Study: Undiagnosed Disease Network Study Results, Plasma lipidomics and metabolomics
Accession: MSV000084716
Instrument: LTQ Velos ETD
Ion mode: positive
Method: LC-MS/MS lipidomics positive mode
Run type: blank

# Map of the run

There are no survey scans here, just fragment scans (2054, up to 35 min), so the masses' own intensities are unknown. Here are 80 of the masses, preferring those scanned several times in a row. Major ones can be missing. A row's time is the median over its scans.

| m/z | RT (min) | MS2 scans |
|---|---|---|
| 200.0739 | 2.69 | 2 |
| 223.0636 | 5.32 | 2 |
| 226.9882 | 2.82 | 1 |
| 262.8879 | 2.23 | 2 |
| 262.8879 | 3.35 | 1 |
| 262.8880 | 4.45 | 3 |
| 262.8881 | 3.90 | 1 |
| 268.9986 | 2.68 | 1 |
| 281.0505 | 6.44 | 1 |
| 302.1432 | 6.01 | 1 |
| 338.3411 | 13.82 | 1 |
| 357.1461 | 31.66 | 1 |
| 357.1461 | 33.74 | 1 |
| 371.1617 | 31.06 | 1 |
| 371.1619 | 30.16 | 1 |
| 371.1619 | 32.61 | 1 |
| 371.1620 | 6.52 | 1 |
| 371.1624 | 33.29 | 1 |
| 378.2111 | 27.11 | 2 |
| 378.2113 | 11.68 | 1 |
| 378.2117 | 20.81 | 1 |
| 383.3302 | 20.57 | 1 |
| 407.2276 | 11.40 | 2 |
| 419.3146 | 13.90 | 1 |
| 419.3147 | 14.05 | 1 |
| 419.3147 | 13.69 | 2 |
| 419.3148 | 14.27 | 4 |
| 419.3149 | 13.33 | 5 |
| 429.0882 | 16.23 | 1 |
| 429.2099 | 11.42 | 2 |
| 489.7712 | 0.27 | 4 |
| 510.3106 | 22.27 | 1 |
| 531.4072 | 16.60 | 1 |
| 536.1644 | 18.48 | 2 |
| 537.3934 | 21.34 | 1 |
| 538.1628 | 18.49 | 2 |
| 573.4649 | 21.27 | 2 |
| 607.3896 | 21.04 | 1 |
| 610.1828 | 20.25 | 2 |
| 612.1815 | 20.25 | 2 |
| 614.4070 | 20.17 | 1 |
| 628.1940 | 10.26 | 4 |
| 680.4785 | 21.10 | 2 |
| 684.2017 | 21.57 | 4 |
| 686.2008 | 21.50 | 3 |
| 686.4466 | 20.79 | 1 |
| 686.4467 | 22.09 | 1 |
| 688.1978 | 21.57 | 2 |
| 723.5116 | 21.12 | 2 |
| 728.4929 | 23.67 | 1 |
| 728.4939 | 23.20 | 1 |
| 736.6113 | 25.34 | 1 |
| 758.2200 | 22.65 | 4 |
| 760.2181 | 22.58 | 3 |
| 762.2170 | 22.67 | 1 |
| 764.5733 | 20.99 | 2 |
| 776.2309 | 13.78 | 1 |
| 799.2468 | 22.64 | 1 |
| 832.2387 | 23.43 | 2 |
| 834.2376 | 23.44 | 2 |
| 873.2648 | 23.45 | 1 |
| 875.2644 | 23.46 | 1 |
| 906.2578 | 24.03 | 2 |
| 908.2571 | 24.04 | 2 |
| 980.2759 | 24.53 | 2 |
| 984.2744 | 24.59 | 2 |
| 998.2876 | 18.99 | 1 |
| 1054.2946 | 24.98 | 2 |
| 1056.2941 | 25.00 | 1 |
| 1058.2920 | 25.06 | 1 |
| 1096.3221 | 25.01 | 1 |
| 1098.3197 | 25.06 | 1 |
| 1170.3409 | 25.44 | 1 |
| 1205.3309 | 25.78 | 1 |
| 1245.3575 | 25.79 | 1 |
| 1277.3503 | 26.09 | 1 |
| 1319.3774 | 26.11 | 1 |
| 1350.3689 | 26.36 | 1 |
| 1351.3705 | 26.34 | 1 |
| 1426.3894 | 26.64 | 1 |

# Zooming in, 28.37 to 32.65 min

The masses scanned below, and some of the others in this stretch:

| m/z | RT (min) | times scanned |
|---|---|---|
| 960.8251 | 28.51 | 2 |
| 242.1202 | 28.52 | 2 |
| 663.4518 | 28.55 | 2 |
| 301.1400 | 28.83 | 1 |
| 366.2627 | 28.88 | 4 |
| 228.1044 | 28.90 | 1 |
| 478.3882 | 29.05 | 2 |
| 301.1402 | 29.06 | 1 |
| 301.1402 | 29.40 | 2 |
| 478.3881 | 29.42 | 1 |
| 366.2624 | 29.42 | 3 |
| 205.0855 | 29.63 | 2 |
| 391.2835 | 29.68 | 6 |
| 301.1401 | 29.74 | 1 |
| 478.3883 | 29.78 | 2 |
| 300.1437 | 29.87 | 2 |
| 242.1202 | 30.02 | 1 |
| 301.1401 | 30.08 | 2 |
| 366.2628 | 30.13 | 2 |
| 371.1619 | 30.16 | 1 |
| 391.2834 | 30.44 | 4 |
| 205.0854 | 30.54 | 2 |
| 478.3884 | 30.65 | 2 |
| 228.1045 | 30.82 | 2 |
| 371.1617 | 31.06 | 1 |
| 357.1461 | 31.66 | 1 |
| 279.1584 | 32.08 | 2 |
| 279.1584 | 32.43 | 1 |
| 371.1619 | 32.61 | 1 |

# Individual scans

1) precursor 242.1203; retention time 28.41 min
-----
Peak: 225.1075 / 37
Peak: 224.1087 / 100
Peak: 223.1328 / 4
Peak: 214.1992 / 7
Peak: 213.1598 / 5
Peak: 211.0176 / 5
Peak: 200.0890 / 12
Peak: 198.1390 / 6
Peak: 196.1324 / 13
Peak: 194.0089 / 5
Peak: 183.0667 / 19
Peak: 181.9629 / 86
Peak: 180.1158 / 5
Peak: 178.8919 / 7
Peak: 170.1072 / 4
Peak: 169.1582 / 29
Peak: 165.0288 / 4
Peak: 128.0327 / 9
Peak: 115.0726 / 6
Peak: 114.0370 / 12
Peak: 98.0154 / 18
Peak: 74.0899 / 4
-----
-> Assigned product ions: 224.1087 C12H18NOS+, 196.1324 C11H18NO2+, 114.0370 C5H8NS+. Best ion formula, uncertain: C12H20NO2S+. Much of the strong signal is not assigned to this ion.

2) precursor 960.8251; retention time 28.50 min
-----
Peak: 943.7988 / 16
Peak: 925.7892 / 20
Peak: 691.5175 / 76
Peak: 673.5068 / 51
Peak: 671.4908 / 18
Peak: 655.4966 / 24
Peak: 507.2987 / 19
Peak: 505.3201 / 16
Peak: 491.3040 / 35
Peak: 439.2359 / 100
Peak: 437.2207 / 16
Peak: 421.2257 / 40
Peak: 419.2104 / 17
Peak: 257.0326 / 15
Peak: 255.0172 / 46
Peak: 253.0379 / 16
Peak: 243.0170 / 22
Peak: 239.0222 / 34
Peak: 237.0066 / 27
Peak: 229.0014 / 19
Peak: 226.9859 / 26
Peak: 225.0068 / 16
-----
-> Losses from the precursor: NH3 to 943.7988, H2O + NH3 to 925.7892. Best ion formula, uncertain: C57H111NNaO8+. Another ion of the same compound would help confirm this.

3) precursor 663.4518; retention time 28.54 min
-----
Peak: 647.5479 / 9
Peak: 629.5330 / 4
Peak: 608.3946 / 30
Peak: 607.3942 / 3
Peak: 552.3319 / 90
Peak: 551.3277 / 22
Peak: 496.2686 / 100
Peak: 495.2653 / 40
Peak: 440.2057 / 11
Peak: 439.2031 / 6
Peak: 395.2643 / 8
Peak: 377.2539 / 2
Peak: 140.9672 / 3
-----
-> Fragments: 551.3277 C34H48O4P+, 495.2653 C30H40O4P+, 439.2031 C26H32O4P+. Likely Tris(2,4-di-tert-butylphenyl)phosphate, CC(C)(C)c1ccc(OP(=O)(Oc2ccc(C(C)(C)C)cc2C(C)(C)C)Oc2ccc(C(C)(C)C)cc2C(C)(C)C)c(C(C)(C)C)c1 (C42H63O4P, [M+H]+).

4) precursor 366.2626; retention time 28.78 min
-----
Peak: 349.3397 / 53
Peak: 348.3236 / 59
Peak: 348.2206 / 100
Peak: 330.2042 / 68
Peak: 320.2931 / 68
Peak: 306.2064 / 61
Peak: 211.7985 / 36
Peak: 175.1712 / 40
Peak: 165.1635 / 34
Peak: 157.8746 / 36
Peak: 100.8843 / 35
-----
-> Best ion formula, uncertain: C21H36NO4+. A better scan would help confirm this.

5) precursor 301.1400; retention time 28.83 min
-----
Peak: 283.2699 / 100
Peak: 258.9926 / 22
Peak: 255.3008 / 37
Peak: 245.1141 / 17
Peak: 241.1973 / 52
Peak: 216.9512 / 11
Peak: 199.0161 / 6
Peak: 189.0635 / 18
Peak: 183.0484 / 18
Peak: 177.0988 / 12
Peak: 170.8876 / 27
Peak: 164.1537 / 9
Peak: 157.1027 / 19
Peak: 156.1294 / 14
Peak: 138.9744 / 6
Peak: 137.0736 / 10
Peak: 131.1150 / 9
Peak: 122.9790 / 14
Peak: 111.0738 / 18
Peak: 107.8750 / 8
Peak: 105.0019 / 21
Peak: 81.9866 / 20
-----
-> Composition C16H22NaO4+; not identified further. A better scan would help confirm this.

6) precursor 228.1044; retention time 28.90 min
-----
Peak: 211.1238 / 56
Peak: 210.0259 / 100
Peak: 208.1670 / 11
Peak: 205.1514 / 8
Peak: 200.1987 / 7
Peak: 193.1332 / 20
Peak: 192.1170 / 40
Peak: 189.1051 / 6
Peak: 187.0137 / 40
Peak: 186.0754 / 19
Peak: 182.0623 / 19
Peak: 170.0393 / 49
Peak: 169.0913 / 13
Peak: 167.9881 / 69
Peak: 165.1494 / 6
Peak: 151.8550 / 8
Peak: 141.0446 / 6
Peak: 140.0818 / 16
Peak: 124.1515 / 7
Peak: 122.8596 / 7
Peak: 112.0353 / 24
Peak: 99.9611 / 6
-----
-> Losses from the precursor: C2H6O to 182.0623.

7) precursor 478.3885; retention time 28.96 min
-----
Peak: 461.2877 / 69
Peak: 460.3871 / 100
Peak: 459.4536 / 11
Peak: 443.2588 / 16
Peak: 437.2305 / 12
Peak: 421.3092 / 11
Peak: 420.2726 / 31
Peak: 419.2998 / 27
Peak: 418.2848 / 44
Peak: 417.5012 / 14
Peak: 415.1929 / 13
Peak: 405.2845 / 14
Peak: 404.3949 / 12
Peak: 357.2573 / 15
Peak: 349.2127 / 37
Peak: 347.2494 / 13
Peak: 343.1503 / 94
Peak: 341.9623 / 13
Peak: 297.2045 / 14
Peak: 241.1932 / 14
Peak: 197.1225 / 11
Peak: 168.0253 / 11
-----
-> Best ion formula, uncertain: C29H52NO4+. A better scan would help confirm this. Much of the strong signal is not assigned to this ion.

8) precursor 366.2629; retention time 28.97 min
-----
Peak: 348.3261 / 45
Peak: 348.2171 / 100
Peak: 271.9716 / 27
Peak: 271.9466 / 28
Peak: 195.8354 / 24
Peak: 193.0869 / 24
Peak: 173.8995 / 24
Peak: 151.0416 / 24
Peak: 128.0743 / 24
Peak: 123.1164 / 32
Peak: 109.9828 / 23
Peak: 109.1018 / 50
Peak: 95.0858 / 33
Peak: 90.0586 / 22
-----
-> Best ion formula, uncertain: C21H36NO4+. A better scan would help confirm this.

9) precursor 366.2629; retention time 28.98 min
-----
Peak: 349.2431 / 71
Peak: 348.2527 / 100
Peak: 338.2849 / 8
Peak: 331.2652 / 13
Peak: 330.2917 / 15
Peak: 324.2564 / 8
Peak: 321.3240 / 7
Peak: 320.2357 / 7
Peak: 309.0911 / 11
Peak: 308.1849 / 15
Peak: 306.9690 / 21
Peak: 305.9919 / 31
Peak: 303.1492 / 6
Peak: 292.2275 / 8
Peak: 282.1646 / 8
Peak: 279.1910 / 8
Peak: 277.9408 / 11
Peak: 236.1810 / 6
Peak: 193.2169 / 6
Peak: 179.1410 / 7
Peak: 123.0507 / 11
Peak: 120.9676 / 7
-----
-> Losses from the precursor: H2O to 348.2527. Assigned ions: 348.2527 C21H34NO3+, 308.1849 C17H26NO4+, 292.2275 C18H30NO2+. Best ion formula, uncertain: C21H36NO4+. Much of the strong signal is not assigned to this ion.

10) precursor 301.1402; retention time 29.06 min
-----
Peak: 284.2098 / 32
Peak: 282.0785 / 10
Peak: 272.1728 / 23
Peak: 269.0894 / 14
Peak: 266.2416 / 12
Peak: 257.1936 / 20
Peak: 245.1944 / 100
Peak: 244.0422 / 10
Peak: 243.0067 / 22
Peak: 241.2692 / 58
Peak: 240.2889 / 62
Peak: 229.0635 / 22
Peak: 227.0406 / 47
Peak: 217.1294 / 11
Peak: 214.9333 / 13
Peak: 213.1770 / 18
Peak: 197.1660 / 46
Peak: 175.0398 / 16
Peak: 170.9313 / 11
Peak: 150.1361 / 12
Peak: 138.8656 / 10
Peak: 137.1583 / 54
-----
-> Best ion formula, uncertain: C16H22NaO4+. A better scan would help confirm this.

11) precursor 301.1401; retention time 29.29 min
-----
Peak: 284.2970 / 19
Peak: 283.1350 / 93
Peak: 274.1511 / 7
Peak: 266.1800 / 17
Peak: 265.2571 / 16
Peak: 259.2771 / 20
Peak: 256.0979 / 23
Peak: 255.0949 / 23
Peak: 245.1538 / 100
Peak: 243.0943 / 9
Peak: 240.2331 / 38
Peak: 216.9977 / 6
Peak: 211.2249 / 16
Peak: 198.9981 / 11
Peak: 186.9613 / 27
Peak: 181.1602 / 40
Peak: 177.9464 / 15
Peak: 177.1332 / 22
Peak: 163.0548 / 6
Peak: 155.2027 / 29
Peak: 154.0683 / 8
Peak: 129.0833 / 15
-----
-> Best ion formula, uncertain: C16H22NaO4+. A better scan would help confirm this.

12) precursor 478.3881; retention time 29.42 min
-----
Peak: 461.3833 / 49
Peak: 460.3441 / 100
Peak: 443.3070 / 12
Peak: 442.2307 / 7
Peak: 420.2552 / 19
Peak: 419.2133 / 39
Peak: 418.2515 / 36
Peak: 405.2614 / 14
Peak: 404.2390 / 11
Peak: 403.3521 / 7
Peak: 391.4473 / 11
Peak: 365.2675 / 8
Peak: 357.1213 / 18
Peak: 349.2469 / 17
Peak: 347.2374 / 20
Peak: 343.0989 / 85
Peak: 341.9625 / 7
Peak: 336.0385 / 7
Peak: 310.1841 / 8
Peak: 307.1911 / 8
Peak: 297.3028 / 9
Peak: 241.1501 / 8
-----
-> Assigned product ions: 365.2675 C22H37O4+, 307.1911 C18H27O4+. Best ion formula, uncertain: C29H52NO4+. Much of the strong signal is not assigned to this ion.

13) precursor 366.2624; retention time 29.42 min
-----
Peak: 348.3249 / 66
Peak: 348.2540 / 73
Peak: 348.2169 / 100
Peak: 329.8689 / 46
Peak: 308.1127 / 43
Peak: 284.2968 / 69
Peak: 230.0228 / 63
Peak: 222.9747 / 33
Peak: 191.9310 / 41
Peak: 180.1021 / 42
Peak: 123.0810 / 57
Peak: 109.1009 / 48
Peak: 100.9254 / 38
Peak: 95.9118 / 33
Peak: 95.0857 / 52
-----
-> Losses from the precursor: H2O to 348.2540. Best ion formula, uncertain: C21H36NO4+. A better scan would help confirm this.

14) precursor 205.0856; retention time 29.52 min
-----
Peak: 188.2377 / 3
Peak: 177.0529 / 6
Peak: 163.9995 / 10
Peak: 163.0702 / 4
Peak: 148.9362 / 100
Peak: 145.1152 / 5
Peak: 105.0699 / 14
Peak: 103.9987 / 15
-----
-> Best ion formula, uncertain: C12H13O3+. A better scan would help confirm this. Much of the strong signal is not assigned to this ion.

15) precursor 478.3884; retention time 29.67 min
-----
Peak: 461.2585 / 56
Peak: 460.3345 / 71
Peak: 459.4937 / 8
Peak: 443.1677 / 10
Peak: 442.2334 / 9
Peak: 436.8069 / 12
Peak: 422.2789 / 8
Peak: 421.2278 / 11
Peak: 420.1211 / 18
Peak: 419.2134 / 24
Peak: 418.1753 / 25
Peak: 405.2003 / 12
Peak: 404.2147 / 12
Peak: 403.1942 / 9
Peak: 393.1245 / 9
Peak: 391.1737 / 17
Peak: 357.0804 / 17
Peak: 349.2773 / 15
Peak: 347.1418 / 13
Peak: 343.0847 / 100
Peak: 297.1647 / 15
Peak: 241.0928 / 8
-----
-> Best ion formula, uncertain: C29H52NO4+. Much of the strong signal is not assigned to this ion.

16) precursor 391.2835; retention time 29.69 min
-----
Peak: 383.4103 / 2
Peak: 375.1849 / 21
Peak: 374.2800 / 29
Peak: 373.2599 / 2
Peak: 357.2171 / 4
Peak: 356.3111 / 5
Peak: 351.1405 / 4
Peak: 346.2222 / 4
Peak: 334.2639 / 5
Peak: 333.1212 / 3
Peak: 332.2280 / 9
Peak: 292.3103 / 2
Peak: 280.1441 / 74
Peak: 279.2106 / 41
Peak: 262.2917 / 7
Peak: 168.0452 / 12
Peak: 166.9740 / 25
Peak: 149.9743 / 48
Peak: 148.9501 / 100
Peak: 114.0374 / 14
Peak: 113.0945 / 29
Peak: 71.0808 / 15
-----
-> Best ion formula, uncertain: C24H39O4+. Much of the strong signal is not assigned to this ion.

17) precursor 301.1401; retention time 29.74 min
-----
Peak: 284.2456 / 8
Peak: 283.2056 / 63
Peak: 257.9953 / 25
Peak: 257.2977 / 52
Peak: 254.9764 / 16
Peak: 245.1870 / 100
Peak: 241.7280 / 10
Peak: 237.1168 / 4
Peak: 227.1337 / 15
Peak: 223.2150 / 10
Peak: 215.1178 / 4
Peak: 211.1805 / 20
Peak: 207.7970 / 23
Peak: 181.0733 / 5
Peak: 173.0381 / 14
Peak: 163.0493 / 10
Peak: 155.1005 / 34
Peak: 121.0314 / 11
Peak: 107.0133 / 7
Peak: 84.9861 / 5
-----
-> Best ion formula, uncertain: C16H22NaO4+. A better scan would help confirm this.

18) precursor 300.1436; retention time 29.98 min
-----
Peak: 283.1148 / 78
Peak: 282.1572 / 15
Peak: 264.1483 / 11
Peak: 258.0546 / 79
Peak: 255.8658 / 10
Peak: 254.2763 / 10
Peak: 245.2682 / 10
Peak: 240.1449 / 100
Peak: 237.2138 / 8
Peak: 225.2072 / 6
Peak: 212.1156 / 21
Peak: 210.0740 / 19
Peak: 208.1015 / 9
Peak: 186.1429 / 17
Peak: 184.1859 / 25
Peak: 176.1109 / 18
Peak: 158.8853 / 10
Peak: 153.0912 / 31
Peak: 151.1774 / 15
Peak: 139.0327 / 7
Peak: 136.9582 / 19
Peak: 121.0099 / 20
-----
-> Best ion formula, uncertain: C14H22NO6+.

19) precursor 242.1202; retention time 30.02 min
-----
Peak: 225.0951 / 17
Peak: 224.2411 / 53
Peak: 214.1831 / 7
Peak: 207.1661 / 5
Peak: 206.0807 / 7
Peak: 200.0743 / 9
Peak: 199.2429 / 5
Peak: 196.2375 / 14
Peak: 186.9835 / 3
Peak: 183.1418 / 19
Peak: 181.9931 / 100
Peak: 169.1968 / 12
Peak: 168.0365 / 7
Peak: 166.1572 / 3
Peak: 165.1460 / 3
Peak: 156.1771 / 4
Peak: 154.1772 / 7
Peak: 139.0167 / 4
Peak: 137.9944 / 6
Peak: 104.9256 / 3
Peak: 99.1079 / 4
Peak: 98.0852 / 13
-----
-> Losses from the precursor: NH3 to 225.0951. Best ion formula, uncertain: C12H20NO2S+. A better scan would help confirm this. Much of the strong signal is not assigned to this ion.

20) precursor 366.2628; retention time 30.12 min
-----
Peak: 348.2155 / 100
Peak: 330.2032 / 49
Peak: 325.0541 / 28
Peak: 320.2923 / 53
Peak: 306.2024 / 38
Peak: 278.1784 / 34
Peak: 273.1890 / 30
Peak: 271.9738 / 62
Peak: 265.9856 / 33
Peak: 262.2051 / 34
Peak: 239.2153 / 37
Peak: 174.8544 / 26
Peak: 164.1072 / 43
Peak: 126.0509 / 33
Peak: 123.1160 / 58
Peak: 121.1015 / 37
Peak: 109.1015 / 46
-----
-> Best ion formula, uncertain: C21H36NO4+. A better scan would help confirm this.

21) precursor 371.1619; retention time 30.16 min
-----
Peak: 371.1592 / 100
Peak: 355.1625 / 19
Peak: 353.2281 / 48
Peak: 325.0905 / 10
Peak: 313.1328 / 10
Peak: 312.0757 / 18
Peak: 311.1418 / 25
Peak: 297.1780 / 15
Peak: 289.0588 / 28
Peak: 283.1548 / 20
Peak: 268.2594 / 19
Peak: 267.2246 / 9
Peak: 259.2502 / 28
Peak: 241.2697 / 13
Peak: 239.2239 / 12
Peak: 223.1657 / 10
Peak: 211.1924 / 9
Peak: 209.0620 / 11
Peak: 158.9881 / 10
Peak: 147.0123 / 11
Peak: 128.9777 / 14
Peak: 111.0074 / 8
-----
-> Losses from the precursor: C2H4O2 to 311.1418. Low-mass fragments fit 111.0074 C5H3O3+.

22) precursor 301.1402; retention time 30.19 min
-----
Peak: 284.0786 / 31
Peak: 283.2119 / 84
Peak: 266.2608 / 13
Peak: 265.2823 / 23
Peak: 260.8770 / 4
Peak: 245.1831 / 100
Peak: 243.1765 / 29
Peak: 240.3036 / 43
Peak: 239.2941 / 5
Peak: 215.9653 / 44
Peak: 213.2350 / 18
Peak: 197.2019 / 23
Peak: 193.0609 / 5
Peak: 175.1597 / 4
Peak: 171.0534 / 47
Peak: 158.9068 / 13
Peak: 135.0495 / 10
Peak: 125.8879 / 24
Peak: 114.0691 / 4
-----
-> Best ion formula, uncertain: C16H22NaO4+. A better scan would help confirm this.

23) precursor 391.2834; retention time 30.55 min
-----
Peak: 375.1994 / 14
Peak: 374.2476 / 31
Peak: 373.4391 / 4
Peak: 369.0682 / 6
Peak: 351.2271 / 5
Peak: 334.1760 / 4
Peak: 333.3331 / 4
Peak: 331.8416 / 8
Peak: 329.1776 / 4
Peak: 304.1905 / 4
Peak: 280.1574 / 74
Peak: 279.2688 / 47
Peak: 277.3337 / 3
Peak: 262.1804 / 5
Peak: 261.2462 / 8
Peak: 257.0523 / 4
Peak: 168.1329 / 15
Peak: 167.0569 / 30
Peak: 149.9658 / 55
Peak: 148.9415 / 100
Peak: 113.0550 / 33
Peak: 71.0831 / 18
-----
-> Best ion formula, uncertain: C24H39O4+. A better scan would help confirm this. Much of the strong signal is not assigned to this ion.

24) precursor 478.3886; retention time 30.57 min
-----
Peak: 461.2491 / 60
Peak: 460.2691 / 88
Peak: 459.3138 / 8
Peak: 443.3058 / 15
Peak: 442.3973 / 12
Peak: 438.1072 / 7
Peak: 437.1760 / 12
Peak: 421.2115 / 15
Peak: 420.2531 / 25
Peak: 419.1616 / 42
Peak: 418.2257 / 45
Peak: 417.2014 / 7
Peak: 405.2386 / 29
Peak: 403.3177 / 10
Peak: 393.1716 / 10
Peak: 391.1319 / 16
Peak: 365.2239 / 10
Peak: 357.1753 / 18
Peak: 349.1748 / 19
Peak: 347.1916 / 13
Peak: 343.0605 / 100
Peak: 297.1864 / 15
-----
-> Best ion formula, uncertain: C29H52NO4+. Much of the strong signal is not assigned to this ion.

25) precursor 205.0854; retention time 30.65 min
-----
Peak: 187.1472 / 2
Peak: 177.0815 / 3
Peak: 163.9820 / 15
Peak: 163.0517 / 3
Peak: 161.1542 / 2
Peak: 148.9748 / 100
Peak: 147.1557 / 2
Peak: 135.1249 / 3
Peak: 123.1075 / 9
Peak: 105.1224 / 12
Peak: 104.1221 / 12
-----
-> Best ion formula, uncertain: C12H13O3+. A better scan would help confirm this. Much of the strong signal is not assigned to this ion.

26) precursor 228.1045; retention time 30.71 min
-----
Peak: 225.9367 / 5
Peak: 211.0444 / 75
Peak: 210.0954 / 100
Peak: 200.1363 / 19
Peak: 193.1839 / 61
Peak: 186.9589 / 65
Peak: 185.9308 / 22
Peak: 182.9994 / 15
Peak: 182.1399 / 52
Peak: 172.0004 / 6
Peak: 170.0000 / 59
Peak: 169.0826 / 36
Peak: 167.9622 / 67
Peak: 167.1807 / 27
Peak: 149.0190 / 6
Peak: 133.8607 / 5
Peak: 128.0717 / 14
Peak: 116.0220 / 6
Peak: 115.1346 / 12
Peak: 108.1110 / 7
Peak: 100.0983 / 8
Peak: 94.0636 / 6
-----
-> Losses from the precursor: H2O to 210.0954. Low-mass fragments fit 128.0717 C6H10NO2+.

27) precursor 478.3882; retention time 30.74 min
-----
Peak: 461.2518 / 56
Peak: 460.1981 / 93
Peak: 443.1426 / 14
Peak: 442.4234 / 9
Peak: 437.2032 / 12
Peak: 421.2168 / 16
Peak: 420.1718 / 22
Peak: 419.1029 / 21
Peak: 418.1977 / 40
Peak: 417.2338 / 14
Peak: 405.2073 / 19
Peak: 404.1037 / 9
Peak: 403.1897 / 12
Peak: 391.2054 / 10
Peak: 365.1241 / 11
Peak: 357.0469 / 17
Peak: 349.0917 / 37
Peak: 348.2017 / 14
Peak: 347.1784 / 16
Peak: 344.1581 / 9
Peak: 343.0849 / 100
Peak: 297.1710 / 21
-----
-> Best ion formula, uncertain: C29H52NO4+. Much of the strong signal is not assigned to this ion.

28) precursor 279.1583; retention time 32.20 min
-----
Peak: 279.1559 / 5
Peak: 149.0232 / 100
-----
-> Ion C16H23O4+, likely [M+H]+ of C16H22O4; structure open.
Structure candidates for C16H22O4 [M+H]+, most likely first: Octyl hydrogen phthalate, CCCCCCCCOC(=O)c1ccccc1C(=O)O: 0.25; Diisobutyl phthalate, CC(C)COC(=O)c1ccccc1C(=O)OCC(C)C: 0.06; Dibutyl phthalate, CCCCOC(=O)c1ccccc1C(=O)OCCCC: 0.06; none of these: 0.63

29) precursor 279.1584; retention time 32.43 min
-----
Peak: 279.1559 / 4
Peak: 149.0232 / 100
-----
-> Ion C16H23O4+, likely [M+H]+ of C16H22O4; structure open.
Structure candidates for C16H22O4 [M+H]+, most likely first: Diisobutyl phthalate, CC(C)COC(=O)c1ccccc1C(=O)OCC(C)C: 0.26; Octyl hydrogen phthalate, CCCCCCCCOC(=O)c1ccccc1C(=O)O: 0.07; Dibutyl phthalate, CCCCOC(=O)c1ccccc1C(=O)OCCCC: 0.06; none of these: 0.61

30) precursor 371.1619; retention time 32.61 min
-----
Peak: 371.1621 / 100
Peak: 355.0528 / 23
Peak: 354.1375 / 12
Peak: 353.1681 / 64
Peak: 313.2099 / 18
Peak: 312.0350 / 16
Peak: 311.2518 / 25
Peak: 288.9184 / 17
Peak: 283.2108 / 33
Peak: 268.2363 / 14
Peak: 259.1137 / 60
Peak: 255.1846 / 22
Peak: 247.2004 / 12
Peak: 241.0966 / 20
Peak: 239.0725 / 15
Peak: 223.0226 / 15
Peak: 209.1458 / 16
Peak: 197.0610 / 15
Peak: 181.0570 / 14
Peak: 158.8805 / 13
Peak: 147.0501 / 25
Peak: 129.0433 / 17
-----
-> Losses from the precursor: NH3 to 354.1375.

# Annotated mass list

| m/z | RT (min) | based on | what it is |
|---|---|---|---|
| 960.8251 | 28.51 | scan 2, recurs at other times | tentatively C57H111NNaO8+ (perhaps background, or a peak's tail) |
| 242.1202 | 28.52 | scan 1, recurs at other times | tentatively C12H20NO2S+ (the spectrum may be mixed) (perhaps background, or a peak's tail) |
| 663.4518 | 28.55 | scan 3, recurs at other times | likely Tris(2,4-di-tert-butylphenyl)phosphate, C42H63O4P [M+H]+, usually a lab contaminant (perhaps background, or a peak's tail) |
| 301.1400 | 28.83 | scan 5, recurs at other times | probably C16H22NaO4+ (perhaps background, or a peak's tail) |
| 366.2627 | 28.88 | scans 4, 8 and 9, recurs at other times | tentatively C21H36NO4+ (perhaps background, or a peak's tail) |
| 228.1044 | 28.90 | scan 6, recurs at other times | unlabelled (perhaps background, or a peak's tail) |
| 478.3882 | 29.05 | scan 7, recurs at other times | tentatively C29H52NO4+ (the spectrum may be mixed) (perhaps background, or a peak's tail) |
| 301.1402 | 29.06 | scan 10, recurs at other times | tentatively C16H22NaO4+ (perhaps background, or a peak's tail) |
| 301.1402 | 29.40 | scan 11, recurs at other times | tentatively C16H22NaO4+ (perhaps background, or a peak's tail) |
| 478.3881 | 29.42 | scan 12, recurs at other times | tentatively C29H52NO4+ (the spectrum may be mixed) (perhaps background, or a peak's tail) |
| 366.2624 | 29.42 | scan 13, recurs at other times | tentatively C21H36NO4+ (perhaps background, or a peak's tail) |
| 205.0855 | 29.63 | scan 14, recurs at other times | tentatively C12H13O3+ (the spectrum may be mixed) (perhaps background, or a peak's tail) |
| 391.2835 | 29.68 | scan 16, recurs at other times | tentatively C24H39O4+ (the spectrum may be mixed) (perhaps background, or a peak's tail) |
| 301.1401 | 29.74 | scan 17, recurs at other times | tentatively C16H22NaO4+ (perhaps background, or a peak's tail) |
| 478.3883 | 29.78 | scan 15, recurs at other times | tentatively C29H52NO4+ (the spectrum may be mixed) (perhaps background, or a peak's tail) |
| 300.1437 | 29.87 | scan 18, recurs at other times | tentatively C14H22NO6+ (perhaps background, or a peak's tail) |
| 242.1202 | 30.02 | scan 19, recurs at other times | tentatively C12H20NO2S+ (the spectrum may be mixed) (perhaps background, or a peak's tail) |
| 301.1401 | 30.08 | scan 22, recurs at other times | tentatively C16H22NaO4+ (perhaps background, or a peak's tail) |
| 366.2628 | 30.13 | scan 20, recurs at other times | tentatively C21H36NO4+ (perhaps background, or a peak's tail) |
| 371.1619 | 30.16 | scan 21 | unlabelled |
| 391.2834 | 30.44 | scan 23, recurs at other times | tentatively C24H39O4+ (the spectrum may be mixed) (perhaps background, or a peak's tail) |
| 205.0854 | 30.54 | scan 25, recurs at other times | tentatively C12H13O3+ (the spectrum may be mixed) (perhaps background, or a peak's tail) |
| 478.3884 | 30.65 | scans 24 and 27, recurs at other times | tentatively C29H52NO4+ (the spectrum may be mixed) (perhaps background, or a peak's tail) |
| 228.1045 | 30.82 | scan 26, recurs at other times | unlabelled (perhaps background, or a peak's tail) |
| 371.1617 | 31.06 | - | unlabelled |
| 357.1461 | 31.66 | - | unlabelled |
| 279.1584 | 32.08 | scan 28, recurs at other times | probably C16H22O4 [M+H]+ (perhaps background, or a peak's tail) |
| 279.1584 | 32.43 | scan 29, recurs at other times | probably C16H22O4 [M+H]+ (perhaps background, or a peak's tail) |
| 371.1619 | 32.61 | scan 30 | unlabelled |